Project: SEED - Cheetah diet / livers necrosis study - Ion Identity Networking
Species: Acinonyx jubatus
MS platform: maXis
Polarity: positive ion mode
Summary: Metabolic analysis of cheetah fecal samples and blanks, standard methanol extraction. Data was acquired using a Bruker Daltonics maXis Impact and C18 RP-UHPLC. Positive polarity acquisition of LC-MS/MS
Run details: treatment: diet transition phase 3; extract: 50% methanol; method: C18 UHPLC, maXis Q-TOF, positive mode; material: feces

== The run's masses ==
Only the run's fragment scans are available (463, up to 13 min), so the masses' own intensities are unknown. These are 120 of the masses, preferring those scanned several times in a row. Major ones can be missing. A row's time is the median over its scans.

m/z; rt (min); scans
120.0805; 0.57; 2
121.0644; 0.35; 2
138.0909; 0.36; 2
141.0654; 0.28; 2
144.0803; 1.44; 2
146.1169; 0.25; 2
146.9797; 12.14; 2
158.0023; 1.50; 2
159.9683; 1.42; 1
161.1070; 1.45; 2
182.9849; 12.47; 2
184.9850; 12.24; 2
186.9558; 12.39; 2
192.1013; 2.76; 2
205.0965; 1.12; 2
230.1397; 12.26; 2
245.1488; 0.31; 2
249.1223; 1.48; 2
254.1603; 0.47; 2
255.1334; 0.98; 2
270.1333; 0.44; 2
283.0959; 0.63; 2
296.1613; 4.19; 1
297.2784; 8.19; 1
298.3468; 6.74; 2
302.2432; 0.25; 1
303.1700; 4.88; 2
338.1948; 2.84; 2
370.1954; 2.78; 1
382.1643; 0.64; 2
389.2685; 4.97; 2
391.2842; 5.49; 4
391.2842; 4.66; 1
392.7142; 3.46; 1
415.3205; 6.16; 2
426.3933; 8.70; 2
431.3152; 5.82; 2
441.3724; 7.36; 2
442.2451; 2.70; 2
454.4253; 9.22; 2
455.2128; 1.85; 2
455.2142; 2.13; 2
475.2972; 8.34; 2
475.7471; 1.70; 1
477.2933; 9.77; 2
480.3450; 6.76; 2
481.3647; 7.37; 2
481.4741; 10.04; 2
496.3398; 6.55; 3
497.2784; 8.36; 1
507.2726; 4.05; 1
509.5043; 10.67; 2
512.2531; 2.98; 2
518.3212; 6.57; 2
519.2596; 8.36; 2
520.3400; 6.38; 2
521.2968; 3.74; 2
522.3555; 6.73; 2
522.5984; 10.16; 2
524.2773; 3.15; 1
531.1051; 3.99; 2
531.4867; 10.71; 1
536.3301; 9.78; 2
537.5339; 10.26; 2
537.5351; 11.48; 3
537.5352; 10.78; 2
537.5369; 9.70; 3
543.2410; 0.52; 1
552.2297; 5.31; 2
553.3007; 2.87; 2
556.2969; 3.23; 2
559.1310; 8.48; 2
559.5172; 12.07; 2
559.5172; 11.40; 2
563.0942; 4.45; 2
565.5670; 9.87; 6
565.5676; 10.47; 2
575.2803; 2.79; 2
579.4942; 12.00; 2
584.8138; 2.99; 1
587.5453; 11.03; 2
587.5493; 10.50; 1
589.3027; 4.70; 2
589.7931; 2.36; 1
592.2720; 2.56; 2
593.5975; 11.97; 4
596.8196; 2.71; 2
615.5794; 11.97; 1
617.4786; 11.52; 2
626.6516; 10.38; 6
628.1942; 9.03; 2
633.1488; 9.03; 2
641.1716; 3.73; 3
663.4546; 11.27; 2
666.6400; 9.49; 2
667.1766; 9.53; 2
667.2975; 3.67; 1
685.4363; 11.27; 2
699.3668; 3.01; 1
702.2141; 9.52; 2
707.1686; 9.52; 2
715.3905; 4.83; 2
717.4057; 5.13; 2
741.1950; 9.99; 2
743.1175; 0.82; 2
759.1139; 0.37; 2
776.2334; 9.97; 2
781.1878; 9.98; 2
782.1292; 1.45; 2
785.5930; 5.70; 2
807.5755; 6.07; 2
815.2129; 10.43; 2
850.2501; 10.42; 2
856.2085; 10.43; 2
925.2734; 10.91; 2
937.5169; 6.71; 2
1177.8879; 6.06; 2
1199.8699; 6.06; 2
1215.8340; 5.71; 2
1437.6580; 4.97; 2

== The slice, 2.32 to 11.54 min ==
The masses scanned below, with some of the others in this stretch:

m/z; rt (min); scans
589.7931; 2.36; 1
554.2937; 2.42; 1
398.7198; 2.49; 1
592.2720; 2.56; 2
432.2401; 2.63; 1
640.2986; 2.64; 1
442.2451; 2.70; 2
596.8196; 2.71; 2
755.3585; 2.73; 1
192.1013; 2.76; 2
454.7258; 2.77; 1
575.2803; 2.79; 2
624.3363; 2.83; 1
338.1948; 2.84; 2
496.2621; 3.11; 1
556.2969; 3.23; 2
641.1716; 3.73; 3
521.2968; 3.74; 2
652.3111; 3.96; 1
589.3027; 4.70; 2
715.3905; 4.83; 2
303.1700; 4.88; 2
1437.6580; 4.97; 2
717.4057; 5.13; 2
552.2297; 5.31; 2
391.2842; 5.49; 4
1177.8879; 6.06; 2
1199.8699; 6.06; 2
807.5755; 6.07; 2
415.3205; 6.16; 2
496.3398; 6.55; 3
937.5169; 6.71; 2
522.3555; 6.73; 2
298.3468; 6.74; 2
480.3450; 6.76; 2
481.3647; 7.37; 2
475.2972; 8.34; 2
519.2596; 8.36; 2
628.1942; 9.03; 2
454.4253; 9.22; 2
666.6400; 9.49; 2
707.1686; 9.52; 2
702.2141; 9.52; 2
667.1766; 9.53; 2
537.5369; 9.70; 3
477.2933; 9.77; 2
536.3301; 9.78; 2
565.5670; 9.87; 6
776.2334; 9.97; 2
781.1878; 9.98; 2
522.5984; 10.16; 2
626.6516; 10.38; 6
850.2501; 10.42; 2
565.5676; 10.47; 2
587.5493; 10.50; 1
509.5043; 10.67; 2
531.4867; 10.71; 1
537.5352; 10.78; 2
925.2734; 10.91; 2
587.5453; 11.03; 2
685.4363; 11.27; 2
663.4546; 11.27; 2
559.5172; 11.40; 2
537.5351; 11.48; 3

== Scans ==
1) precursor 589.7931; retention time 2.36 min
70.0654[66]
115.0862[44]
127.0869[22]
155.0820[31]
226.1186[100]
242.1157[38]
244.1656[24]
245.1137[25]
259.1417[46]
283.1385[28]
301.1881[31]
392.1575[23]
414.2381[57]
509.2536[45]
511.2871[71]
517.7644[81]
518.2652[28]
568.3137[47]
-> By mass alone: 115.0862 C5H11N2O+, 70.0654 C4H8N+. Formula: undetermined. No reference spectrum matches.

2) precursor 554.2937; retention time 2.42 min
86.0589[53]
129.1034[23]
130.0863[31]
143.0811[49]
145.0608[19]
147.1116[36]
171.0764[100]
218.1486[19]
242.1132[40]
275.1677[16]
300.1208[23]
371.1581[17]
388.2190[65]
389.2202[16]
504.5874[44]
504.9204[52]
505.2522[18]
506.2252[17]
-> By mass alone: 147.1116 C6H15N2O2+, 86.0589 C4H8NO+. Formula: undetermined. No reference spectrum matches.

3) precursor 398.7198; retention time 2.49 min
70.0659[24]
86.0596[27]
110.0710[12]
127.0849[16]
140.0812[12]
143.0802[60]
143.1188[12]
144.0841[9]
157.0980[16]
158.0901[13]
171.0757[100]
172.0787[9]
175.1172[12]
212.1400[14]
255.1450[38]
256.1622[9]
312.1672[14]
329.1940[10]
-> By mass alone: 143.1188 C7H15N2O+, 86.0596 C4H8NO+, 70.0659 C4H8N+. Formula: undetermined. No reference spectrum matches.

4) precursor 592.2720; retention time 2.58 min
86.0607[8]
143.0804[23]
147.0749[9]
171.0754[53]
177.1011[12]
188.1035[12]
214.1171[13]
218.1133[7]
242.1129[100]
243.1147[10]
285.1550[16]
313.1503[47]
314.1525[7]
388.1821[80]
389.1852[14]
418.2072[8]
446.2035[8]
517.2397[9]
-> C26H38N7O9+; most likely C26H37N7O9 as [M+H]+. No structure assigned. (p = 0.80).
Annotated peaks:
86.0607 C4H8NO+
143.0804 C6H11N2O2+
171.0754 C7H11N2O3+
177.1011 C10H13N2O+
188.1035 C7H14N3O3+
214.1171 C9H16N3O3+
388.1821 C15H26N5O7+
446.2035 C21H28N5O6+
517.2397 C24H33N6O7+
Chance of each structure for C26H37N7O9 [M+H]+:
0.15 CC(NC(=O)CNC(=O)C1CC(O)CN1C(=O)C(Cc1ccccc1)NC(=O)CN)C(=O)NC(C)C(=O)NCC(=O)O (in silico)
0.85 other

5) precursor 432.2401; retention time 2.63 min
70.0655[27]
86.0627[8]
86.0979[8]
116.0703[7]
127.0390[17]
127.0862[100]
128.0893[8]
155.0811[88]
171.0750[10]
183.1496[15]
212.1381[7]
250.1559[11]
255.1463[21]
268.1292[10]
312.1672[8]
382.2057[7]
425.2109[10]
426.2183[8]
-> By mass alone: 116.0703 C5H10NO2+, 70.0655 C4H8N+. Formula: undetermined. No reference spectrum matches.

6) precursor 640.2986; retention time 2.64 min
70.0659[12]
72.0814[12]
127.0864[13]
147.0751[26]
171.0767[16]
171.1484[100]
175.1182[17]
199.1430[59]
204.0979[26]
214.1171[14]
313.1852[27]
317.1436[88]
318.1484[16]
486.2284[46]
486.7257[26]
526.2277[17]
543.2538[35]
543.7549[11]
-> By mass alone: 147.0751 C5H11N2O3+, 72.0814 C4H10N+, 70.0659 C4H8N+. Formula: undetermined. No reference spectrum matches.

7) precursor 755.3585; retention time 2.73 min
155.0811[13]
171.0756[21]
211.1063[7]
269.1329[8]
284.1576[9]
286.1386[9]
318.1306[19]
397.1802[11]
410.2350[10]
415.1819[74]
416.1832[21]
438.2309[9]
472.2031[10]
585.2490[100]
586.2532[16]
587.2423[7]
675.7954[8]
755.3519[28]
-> Best ion formula, uncertain: C32H51N8O13+. (p = 0.68).
Annotated peaks:
155.0811 C7H11N2O2+
171.0756 C7H11N2O3+
211.1063 C10H15N2O3+
755.3519 C32H51N8O13+ (precursor)

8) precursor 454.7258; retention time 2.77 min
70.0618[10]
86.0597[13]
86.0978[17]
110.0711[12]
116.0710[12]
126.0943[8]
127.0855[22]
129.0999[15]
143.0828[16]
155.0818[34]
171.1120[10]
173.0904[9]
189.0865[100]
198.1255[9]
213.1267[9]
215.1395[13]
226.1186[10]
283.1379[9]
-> By mass alone: 116.0710 C5H10NO2+, 86.0597 C4H8NO+. Formula: undetermined. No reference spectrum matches.

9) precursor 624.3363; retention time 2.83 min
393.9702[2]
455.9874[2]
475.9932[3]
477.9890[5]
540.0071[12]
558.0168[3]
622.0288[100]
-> Best ion formula, uncertain: C32H50NO11+. This spectrum alone may not be enough to confirm it. Much of the strong signal is not assigned to this ion.

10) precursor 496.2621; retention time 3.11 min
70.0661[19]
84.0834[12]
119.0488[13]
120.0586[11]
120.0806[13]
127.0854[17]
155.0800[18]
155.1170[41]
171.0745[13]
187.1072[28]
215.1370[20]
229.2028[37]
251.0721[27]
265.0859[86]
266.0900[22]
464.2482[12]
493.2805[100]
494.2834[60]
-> By mass alone: 120.0806 C8H10N+, 70.0661 C4H8N+. Formula: undetermined. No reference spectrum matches.

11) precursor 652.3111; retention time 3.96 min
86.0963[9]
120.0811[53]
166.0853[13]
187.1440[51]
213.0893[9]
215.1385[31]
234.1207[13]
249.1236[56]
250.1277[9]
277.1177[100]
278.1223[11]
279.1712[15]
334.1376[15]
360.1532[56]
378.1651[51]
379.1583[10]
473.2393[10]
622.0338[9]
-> By mass alone: 120.0811 C8H10N+, 86.0963 C5H12N+. Formula: undetermined. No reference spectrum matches.

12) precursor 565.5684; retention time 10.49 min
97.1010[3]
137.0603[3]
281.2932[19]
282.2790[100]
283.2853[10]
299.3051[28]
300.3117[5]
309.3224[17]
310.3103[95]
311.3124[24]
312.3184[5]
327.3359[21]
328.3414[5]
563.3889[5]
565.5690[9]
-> Likely N-[2-(hexadecanoylamino)ethyl]octadecanamide, CCCCCCCCCCCCCCCCCC(=O)NCCNC(=O)CCCCCCCCCCCCCCC or a close isomer (C36H72N2O2, [M+H]+). (p = 0.73). Likely class: Fatty Acyls.
Annotated peaks:
281.2932 C18H37N2+
282.2790 C18H36NO+
299.3051 C18H39N2O+
310.3103 C20H40NO+
327.3359 C20H43N2O+
565.5690 C36H73N2O2+ (precursor)

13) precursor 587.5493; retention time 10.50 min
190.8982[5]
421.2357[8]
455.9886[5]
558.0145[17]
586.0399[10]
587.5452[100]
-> Elutes with scan 12, and the two masses fit one molecule, C36H72N2O2, as [M+H]+ there and [M+Na]+ here. So this ion is probably C36H72N2NaO2+.

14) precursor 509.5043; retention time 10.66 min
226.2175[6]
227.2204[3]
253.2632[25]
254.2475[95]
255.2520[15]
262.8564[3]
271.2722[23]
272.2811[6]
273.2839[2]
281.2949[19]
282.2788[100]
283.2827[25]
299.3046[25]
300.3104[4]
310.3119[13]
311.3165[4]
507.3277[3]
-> Tentatively N-[2-(tetradecanoylamino)ethyl]hexadecanamide, CCCCCCCCCCCCCCCC(=O)NCCNC(=O)CCCCCCCCCCCCC or a related isomer (C32H64N2O2, [M+H]+). (p = 0.50).
Annotated peaks:
226.2175 C14H28NO+
253.2632 C16H33N2+
254.2475 C16H32NO+
271.2722 C16H35N2O+
281.2949 C18H37N2+
282.2788 C18H36NO+
299.3046 C18H39N2O+
310.3119 C20H40NO+

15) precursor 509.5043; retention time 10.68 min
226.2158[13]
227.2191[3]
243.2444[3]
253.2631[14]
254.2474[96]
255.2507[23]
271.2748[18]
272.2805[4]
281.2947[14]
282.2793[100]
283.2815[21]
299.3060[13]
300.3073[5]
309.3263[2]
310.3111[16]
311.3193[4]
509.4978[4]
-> Tentatively N-[2-(tetradecanoylamino)ethyl]hexadecanamide, CCCCCCCCCCCCCCCC(=O)NCCNC(=O)CCCCCCCCCCCCC or a related isomer (C32H64N2O2, [M+H]+). (p = 0.50). Likely class: Fatty Acyls.
Annotated peaks:
226.2158 C14H28NO+
253.2631 C16H33N2+
254.2474 C16H32NO+
271.2748 C16H35N2O+
281.2947 C18H37N2+
282.2793 C18H36NO+
299.3060 C18H39N2O+
310.3111 C20H40NO+
509.4978 C32H65N2O2+ (precursor)

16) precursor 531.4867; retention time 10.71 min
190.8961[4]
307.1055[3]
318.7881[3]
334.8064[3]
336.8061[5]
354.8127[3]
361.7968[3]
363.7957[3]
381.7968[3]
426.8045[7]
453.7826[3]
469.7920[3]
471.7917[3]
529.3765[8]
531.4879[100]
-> Appears at about the same time as scan 14, and together they fit one molecule, C32H64N2O2, as [M+H]+ there and [M+Na]+ here. That would make the ion C32H64N2NaO2+.

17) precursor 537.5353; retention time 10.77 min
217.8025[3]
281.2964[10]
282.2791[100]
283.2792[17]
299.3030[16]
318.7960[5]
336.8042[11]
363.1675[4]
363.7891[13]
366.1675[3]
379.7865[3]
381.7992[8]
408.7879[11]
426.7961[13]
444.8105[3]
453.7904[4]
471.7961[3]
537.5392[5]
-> Tentatively N-[2-(hexadecanoylamino)ethyl]hexadecanamide, CCCCCCCCCCCCCCCC(=O)NCCNC(=O)CCCCCCCCCCCCCCC or a related isomer (C34H68N2O2, [M+H]+). (p = 0.65).
Annotated peaks:
281.2964 C18H37N2+
282.2791 C18H36NO+
299.3030 C18H39N2O+
537.5392 C34H69N2O2+ (precursor)

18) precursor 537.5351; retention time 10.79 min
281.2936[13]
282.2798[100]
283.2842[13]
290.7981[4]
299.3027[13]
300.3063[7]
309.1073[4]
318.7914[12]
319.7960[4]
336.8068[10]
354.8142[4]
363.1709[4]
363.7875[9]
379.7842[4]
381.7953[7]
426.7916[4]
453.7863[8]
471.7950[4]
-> Best ion formula, uncertain: C34H69N2O2+. A better scan would help confirm this. (p = 0.89).
Annotated peaks:
281.2936 C18H37N2+
282.2798 C18H36NO+
299.3027 C18H39N2O+
Chance of each structure for C34H68N2O2 [M+H]+:
0.28 N-[2-(hexadecanoylamino)ethyl]hexadecanamide, CCCCCCCCCCCCCCCC(=O)NCCNC(=O)CCCCCCCCCCCCCCC
0.04 2-hexyl-N-[2-(2-hexyldecanoylamino)ethyl]decanamide, CCCCCCCCC(CCCCCC)C(=O)NCCNC(=O)C(CCCCCC)CCCCCCCC
0.68 other

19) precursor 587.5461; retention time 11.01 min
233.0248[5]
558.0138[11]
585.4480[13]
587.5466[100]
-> Reads as inorganic or metal-containing ion. A better scan would help confirm this. (p = 0.75)

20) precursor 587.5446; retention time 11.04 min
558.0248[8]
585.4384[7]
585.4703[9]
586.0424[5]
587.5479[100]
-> Reads as inorganic or metal-containing ion. A better scan would help confirm this. (p = 0.78)

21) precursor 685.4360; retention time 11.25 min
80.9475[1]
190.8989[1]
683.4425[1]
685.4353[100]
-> Ion formula C42H63NaO4P+; adduct and structure open. Another ion of the same compound would help confirm this.

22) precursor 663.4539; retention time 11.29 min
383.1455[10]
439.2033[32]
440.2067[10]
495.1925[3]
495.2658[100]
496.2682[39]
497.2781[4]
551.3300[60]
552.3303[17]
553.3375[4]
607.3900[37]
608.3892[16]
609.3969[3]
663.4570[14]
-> C42H63O4P, seen as [M+H]+. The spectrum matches Tris(2,4-di-tert-butylphenyl)phosphate, CC(C)(C)c1ccc(OP(=O)(Oc2ccc(C(C)(C)C)cc2C(C)(C)C)Oc2ccc(C(C)(C)C)cc2C(C)(C)C)c(C(C)(C)C)c1 (MSI level 2).
Annotated peaks:
439.2033 C26H32O4P+
495.2658 C30H40O4P+
497.2781 C30H42O4P+
551.3300 C34H48O4P+
607.3900 C38H56O4P+
663.4570 C42H64O4P+ (precursor)

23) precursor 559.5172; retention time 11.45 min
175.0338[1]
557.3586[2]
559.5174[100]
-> Reads as inorganic or metal-containing ion. A better scan would help confirm this. (p = 0.76)

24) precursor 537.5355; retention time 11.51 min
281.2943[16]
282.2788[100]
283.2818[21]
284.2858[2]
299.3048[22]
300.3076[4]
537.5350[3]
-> Tentatively N-[2-(hexadecanoylamino)ethyl]hexadecanamide, CCCCCCCCCCCCCCCC(=O)NCCNC(=O)CCCCCCCCCCCCCCC or a related isomer (C34H68N2O2, [M+H]+). (p = 0.68).
Annotated peaks:
281.2943 C18H37N2+
282.2788 C18H36NO+
299.3048 C18H39N2O+
537.5350 C34H69N2O2+ (precursor)

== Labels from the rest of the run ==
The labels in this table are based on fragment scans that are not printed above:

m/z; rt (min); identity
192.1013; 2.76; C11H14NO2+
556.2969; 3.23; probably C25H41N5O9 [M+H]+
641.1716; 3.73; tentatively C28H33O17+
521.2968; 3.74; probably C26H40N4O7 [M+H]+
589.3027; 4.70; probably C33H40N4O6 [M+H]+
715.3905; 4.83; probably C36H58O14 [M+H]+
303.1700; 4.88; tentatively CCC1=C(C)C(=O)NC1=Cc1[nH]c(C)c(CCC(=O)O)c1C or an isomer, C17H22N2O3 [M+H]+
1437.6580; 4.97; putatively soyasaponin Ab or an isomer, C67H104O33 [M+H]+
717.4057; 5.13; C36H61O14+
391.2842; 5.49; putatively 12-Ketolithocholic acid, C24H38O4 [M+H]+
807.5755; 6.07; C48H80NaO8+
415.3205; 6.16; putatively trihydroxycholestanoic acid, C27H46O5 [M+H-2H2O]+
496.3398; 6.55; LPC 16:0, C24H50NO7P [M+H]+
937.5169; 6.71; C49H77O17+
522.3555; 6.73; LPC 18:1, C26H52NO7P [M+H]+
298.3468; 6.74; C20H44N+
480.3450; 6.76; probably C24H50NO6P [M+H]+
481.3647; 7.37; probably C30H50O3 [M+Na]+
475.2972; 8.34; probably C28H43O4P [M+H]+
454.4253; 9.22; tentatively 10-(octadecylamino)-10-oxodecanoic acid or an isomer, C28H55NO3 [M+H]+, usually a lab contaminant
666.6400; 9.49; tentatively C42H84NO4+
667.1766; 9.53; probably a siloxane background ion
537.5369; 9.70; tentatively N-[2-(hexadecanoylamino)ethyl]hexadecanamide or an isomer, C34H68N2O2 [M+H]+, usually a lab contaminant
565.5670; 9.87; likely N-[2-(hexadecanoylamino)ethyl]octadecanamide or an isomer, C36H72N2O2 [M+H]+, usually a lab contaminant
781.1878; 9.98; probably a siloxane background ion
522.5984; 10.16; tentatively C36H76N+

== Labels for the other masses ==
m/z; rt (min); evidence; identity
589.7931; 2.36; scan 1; unassigned
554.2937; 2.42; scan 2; unassigned
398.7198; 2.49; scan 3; unassigned
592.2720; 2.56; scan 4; probably C26H37N7O9 [M+H]+
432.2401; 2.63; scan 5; unassigned
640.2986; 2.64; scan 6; unassigned
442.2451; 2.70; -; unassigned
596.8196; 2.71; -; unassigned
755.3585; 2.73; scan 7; tentatively C32H51N8O13+
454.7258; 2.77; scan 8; unassigned
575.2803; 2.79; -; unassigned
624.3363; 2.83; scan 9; tentatively C32H50NO11+ (the spectrum may be mixed)
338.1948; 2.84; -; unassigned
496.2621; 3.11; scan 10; unassigned
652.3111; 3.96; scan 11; unassigned
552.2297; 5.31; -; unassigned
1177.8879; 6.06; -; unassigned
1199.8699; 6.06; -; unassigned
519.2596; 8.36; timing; probably [M+2Na-H]+ of the molecule that gives 475.2972 (C28H43O4P)
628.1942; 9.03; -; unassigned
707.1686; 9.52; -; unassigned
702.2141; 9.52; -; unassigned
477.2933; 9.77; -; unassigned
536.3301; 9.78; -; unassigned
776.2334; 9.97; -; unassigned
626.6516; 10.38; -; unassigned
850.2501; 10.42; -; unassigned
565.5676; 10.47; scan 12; likely N-[2-(hexadecanoylamino)ethyl]octadecanamide or an isomer, C36H72N2O2 [M+H]+, usually a lab contaminant
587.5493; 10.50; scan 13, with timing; probably [M+Na]+ of the molecule that gives 565.5676 (likely N-[2-(hexadecanoylamino)ethyl]octadecanamide or an isomer), usually a lab contaminant
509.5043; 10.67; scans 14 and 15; tentatively N-[2-(tetradecanoylamino)ethyl]hexadecanamide or an isomer, C32H64N2O2 [M+H]+, usually a lab contaminant
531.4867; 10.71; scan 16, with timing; probably [M+Na]+ of the molecule that gives 509.5043 (C32H64N2O2), usually a lab contaminant
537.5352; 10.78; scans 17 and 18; tentatively N-[2-(hexadecanoylamino)ethyl]hexadecanamide or an isomer, C34H68N2O2 [M+H]+, usually a lab contaminant
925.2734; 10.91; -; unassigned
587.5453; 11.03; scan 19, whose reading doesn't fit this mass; unassigned
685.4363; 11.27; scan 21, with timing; probably [M+Na]+ of the molecule that gives 663.4546 (putatively Tris(2,4-di-tert-butylphenyl)phosphate), usually a lab contaminant
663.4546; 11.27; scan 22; putatively Tris(2,4-di-tert-butylphenyl)phosphate, C42H63O4P [M+H]+, usually a lab contaminant
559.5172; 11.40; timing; probably [M+Na]+ of the molecule that gives 537.5351 (tentatively N-[2-(hexadecanoylamino)ethyl]hexadecanamide or an isomer), usually a lab contaminant
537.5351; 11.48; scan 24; tentatively N-[2-(hexadecanoylamino)ethyl]hexadecanamide or an isomer, C34H68N2O2 [M+H]+, usually a lab contaminant

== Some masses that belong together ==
- At 8.34 min, 2 masses probably come from one molecule, C28H43O4P: 475.2972 [M+H]+ and 519.2596 [M+2Na-H]+.
- At 10.47 min, 2 masses probably come from one molecule, likely N-[2-(hexadecanoylamino)ethyl]octadecanamide or an isomer (C36H72N2O2), usually a lab contaminant: 565.5676 [M+H]+ and 587.5493 [M+Na]+.
- At 10.67 min, 2 masses probably come from one molecule, tentatively N-[2-(tetradecanoylamino)ethyl]hexadecanamide or an isomer (C32H64N2O2), usually a lab contaminant: 509.5043 [M+H]+ and 531.4867 [M+Na]+.
- At 11.27 min, 2 masses probably come from one molecule, putatively Tris(2,4-di-tert-butylphenyl)phosphate (C42H63O4P), usually a lab contaminant: 663.4546 [M+H]+ and 685.4363 [M+Na]+.
- At 11.48 min, 2 masses probably come from one molecule, tentatively N-[2-(hexadecanoylamino)ethyl]hexadecanamide or an isomer (C34H68N2O2), usually a lab contaminant: 537.5351 [M+H]+ and 559.5172 [M+Na]+.